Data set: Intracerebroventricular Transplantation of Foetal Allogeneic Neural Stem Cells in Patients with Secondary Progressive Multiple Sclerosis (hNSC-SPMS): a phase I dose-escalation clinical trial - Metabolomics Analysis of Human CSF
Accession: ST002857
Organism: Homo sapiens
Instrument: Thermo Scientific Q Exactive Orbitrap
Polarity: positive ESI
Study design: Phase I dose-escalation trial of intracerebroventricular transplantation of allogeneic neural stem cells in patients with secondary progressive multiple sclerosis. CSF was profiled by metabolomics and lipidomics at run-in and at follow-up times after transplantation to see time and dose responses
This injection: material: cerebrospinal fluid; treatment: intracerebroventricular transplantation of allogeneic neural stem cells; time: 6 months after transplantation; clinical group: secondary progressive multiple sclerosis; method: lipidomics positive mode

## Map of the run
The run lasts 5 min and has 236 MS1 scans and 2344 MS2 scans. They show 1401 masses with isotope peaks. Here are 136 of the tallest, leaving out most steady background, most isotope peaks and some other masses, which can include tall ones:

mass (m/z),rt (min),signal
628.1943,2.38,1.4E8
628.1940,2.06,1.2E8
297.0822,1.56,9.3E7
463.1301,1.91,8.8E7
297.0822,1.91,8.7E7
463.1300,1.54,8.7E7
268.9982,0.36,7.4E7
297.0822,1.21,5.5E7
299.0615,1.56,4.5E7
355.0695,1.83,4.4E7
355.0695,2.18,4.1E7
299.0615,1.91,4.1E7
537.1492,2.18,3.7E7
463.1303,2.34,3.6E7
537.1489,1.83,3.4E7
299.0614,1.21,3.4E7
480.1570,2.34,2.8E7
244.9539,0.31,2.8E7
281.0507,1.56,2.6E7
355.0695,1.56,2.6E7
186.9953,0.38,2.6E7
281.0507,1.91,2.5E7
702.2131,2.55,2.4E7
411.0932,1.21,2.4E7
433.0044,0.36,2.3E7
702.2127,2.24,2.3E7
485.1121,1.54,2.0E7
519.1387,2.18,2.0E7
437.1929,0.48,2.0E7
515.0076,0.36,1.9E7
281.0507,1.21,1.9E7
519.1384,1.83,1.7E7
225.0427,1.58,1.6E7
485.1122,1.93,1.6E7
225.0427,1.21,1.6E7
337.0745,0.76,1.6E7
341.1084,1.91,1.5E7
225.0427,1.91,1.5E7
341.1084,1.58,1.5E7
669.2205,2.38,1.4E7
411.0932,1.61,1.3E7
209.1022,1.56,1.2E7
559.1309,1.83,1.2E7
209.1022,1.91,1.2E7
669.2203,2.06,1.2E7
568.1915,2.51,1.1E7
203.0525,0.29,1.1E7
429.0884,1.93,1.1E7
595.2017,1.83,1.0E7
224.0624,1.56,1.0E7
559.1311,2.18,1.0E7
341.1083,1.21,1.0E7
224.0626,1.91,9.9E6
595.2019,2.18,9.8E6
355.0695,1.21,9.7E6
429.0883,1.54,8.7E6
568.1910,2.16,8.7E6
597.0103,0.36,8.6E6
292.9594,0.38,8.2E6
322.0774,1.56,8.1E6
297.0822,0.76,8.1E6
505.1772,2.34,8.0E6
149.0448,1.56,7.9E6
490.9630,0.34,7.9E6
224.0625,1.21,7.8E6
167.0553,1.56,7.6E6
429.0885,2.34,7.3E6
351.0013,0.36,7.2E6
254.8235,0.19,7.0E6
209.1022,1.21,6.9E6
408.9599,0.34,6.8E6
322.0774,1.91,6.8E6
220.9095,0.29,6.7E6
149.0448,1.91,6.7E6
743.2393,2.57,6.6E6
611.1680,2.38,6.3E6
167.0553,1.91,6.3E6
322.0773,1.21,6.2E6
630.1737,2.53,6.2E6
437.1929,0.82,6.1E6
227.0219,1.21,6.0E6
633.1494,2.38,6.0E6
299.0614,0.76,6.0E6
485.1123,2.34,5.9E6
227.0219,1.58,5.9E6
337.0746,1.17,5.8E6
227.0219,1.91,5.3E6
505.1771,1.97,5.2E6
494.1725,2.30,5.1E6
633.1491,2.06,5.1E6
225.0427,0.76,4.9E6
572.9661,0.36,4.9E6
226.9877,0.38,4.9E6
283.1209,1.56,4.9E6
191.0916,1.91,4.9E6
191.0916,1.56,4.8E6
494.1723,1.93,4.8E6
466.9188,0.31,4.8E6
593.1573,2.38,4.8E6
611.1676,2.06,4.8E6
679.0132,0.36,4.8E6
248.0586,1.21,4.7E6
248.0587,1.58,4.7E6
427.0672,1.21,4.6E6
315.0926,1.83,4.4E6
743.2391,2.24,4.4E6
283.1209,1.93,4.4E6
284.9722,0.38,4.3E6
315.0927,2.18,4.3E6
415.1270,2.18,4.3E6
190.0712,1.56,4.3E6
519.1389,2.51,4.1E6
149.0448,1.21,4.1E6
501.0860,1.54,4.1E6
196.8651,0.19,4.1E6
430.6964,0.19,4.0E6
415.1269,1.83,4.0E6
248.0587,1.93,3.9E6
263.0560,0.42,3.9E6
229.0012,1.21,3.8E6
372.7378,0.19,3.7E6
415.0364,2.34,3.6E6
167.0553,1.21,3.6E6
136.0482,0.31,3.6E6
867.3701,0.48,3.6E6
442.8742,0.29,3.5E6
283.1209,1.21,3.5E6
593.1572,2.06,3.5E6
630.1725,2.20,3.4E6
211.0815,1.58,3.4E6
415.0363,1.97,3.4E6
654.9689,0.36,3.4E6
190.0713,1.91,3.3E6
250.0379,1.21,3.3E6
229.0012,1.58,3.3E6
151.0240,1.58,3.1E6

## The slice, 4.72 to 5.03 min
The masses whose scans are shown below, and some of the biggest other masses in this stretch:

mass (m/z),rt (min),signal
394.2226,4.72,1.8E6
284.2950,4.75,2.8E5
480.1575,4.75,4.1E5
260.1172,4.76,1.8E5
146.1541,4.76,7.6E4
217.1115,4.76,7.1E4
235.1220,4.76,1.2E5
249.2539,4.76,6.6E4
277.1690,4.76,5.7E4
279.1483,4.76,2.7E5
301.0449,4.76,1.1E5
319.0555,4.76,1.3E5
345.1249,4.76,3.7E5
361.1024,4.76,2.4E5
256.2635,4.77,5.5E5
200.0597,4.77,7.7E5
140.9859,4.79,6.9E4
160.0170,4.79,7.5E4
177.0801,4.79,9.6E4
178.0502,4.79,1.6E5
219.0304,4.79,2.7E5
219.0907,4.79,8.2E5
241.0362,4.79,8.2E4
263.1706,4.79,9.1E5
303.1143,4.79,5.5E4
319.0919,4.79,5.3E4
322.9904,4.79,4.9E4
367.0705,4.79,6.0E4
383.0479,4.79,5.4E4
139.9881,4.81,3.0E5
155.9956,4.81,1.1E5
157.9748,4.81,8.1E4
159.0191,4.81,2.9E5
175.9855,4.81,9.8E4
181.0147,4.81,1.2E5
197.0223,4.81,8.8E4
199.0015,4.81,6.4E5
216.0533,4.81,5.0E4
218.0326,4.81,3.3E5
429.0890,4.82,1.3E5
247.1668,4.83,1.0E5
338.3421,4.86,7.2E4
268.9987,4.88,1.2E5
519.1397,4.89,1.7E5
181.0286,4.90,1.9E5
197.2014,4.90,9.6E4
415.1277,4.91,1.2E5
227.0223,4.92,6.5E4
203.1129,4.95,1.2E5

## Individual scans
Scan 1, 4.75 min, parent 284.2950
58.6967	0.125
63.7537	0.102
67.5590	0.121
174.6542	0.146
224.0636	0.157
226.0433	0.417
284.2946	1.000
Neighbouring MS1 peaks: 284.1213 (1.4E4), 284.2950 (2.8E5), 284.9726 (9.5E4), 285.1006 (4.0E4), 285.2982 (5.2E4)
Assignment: Best ion formula, uncertain: C18H38NO+. Some main peaks are unassigned, so the spectrum may be mixed.

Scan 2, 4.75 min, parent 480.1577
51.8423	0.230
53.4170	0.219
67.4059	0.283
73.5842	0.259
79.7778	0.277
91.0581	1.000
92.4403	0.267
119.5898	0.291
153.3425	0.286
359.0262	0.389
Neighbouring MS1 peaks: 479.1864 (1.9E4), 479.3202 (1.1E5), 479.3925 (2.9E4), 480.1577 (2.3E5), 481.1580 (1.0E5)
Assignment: Reads as siloxane background ion. A better scan would help confirm this.

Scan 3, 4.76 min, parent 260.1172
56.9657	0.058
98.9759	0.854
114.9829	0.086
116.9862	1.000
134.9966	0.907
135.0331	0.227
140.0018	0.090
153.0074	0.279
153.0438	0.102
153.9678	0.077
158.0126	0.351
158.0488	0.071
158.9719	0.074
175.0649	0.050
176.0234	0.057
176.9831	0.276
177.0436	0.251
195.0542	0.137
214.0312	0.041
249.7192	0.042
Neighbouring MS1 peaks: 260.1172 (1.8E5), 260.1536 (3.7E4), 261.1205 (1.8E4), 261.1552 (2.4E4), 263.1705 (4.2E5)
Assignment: Reads as calcium adduct ion (CaC10H22NO4+).

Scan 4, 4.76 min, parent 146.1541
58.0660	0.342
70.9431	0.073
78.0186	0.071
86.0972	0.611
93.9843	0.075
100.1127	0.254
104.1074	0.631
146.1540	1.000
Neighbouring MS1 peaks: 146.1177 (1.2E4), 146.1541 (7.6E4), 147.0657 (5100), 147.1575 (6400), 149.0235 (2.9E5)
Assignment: C8H20NO+; most likely C8H19NO as [M+H]+. No structure assigned. Likely class: Organonitrogen compounds.
Fragment ions:
- 58.0660: C3H8N+
- 86.0972: C5H12N+
- 100.1127: C6H14N+
- 104.1074: C5H14NO+
- 146.1540: C8H20NO+ precursor
Candidates for C8H19NO [M+H]+, with the chance of each:
- N-ethyl-N-propylpropan-1-amine oxide, CCC[N+]([O-])(CC)CCC 0.31
- CCCC[N+](C)([O-])CCC (in silico) 0.06
- not listed 0.63

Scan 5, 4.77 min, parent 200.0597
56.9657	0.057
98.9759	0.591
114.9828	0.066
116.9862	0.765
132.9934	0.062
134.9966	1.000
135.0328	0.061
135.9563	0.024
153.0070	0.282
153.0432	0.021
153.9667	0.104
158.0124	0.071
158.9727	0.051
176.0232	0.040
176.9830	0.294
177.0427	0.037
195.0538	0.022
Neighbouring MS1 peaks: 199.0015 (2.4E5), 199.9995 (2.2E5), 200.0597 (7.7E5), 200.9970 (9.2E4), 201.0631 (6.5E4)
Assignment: Reads as calcium adduct ion (CaC8H13N2Na+).

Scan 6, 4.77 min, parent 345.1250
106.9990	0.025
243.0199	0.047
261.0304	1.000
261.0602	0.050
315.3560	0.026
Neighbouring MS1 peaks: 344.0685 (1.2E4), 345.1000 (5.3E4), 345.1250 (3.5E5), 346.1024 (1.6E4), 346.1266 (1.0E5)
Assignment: Candidate ion formulas, none certain: C18H18FN2O4+, score 0.14.

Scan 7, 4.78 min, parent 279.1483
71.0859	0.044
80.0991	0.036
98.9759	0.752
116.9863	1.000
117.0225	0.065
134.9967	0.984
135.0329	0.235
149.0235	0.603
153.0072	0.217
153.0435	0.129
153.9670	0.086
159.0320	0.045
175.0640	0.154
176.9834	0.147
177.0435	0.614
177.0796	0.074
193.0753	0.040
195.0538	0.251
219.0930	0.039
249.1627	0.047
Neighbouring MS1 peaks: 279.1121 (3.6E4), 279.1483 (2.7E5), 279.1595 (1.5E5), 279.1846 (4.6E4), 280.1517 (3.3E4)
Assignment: Reads as calcium adduct ion (CaC11H27O5+). The spectrum may be mixed.

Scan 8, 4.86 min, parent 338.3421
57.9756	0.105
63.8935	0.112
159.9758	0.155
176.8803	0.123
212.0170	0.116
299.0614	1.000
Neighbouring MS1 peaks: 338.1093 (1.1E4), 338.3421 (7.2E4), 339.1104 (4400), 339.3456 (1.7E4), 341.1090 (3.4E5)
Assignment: The ion is C22H44NO+. A better scan would help confirm this. Some main peaks are unassigned, so the spectrum may be mixed.

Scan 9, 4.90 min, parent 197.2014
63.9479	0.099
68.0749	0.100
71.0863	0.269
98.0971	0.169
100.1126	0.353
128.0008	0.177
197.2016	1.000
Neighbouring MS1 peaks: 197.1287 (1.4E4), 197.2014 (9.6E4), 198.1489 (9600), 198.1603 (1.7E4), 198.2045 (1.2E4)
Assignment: Best ion formula, uncertain: C12H25N2+.
Fragment ions:
- 71.0863: C5H11+
- 98.0971: C6H12N+
- 100.1126: C6H14N+
- 197.2016: C12H25N2+ precursor

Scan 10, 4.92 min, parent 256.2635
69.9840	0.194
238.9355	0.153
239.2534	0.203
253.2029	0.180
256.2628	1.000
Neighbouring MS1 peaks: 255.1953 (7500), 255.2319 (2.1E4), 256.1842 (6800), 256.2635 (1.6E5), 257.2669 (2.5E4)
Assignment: Best ion formula, uncertain: C16H34NO+.

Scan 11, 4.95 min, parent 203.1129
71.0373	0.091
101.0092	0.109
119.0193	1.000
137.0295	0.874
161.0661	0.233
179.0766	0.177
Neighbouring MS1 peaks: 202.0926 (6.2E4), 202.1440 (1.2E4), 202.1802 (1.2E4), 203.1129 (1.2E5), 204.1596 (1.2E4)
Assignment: Reads as magnesium adduct ion (MgC8H19O4+).

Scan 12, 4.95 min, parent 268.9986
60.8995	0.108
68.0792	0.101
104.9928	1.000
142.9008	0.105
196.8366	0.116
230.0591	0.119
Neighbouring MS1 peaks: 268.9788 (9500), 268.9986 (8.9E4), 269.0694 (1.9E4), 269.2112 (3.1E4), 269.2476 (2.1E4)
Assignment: Reads as salt cluster ion (C6H9O6Na4+). A better scan would help confirm this. The spectrum may be mixed.

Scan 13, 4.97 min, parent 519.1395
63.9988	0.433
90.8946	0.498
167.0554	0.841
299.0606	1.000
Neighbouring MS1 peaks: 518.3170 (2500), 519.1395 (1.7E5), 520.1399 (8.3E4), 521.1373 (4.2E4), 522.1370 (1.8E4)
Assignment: Reads as siloxane background ion. A better scan would help confirm this.

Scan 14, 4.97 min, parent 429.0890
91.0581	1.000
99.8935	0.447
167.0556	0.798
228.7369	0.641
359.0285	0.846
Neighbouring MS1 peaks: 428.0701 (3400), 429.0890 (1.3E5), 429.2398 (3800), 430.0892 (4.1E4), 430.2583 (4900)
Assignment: Reads as siloxane background ion. A better scan would help confirm this.

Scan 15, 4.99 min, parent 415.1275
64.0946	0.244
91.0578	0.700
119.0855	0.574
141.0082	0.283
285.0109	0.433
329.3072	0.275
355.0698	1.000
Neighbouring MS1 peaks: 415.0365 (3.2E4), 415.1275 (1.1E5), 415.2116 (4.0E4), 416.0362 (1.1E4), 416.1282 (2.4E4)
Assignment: Reads as siloxane background ion.

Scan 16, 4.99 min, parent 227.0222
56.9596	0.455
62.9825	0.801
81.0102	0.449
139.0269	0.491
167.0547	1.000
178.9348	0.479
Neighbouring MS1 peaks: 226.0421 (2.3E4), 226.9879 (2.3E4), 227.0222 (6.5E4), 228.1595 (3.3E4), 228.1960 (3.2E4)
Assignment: Reads as siloxane background ion. A better scan would help confirm this. The spectrum may be mixed.

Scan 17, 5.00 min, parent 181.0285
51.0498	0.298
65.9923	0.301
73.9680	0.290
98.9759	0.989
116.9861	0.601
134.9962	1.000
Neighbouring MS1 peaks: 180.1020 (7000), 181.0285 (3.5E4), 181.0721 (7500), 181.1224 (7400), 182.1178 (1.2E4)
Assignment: Reads as inorganic or metal-containing ion. The spectrum may be mixed.

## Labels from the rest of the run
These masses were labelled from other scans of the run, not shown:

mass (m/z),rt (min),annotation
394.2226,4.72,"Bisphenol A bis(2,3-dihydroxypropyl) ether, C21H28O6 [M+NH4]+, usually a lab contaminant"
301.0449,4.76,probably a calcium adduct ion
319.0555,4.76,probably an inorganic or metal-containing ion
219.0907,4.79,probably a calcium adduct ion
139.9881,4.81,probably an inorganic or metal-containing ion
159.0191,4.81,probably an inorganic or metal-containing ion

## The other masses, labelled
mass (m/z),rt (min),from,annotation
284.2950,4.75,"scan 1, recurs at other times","tentatively C18H38NO+ (the spectrum may be mixed) (perhaps background, or a peak's tail)"
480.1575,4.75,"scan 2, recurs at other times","probably a siloxane background ion (perhaps background, or a peak's tail)"
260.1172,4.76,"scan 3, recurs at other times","probably a calcium adduct ion (perhaps background, or a peak's tail)"
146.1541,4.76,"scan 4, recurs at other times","probably C8H19NO [M+H]+ (perhaps background, or a peak's tail)"
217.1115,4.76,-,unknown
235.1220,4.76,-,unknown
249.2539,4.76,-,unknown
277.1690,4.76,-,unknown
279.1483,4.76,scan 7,probably a calcium adduct ion
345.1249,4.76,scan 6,unknown
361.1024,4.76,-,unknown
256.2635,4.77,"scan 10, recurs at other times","tentatively C16H34NO+ (perhaps background, or a peak's tail)"
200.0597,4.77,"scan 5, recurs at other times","probably a calcium adduct ion (perhaps background, or a peak's tail)"
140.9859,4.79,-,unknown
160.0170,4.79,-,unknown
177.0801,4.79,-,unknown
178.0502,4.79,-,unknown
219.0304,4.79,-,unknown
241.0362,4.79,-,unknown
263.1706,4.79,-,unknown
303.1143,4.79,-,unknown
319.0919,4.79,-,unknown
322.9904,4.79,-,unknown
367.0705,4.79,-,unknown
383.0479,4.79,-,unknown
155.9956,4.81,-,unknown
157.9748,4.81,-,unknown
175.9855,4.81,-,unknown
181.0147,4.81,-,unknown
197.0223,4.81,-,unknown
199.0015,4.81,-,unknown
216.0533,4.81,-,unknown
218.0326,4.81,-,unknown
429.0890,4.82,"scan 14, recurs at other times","probably a siloxane background ion (perhaps background, or a peak's tail)"
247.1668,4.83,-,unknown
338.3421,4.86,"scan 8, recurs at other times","probably C22H44NO+ (the spectrum may be mixed) (perhaps background, or a peak's tail)"
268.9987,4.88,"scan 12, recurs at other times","probably a salt cluster ion (perhaps background, or a peak's tail)"
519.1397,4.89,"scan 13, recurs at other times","probably a siloxane background ion (perhaps background, or a peak's tail)"
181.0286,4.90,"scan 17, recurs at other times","probably an inorganic or metal-containing ion (perhaps background, or a peak's tail)"
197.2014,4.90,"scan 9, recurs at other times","tentatively C12H25N2+ (perhaps background, or a peak's tail)"
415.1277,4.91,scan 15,probably a siloxane background ion
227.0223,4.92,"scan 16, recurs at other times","probably a siloxane background ion (perhaps background, or a peak's tail)"
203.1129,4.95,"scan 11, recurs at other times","probably a magnesium adduct ion (perhaps background, or a peak's tail)"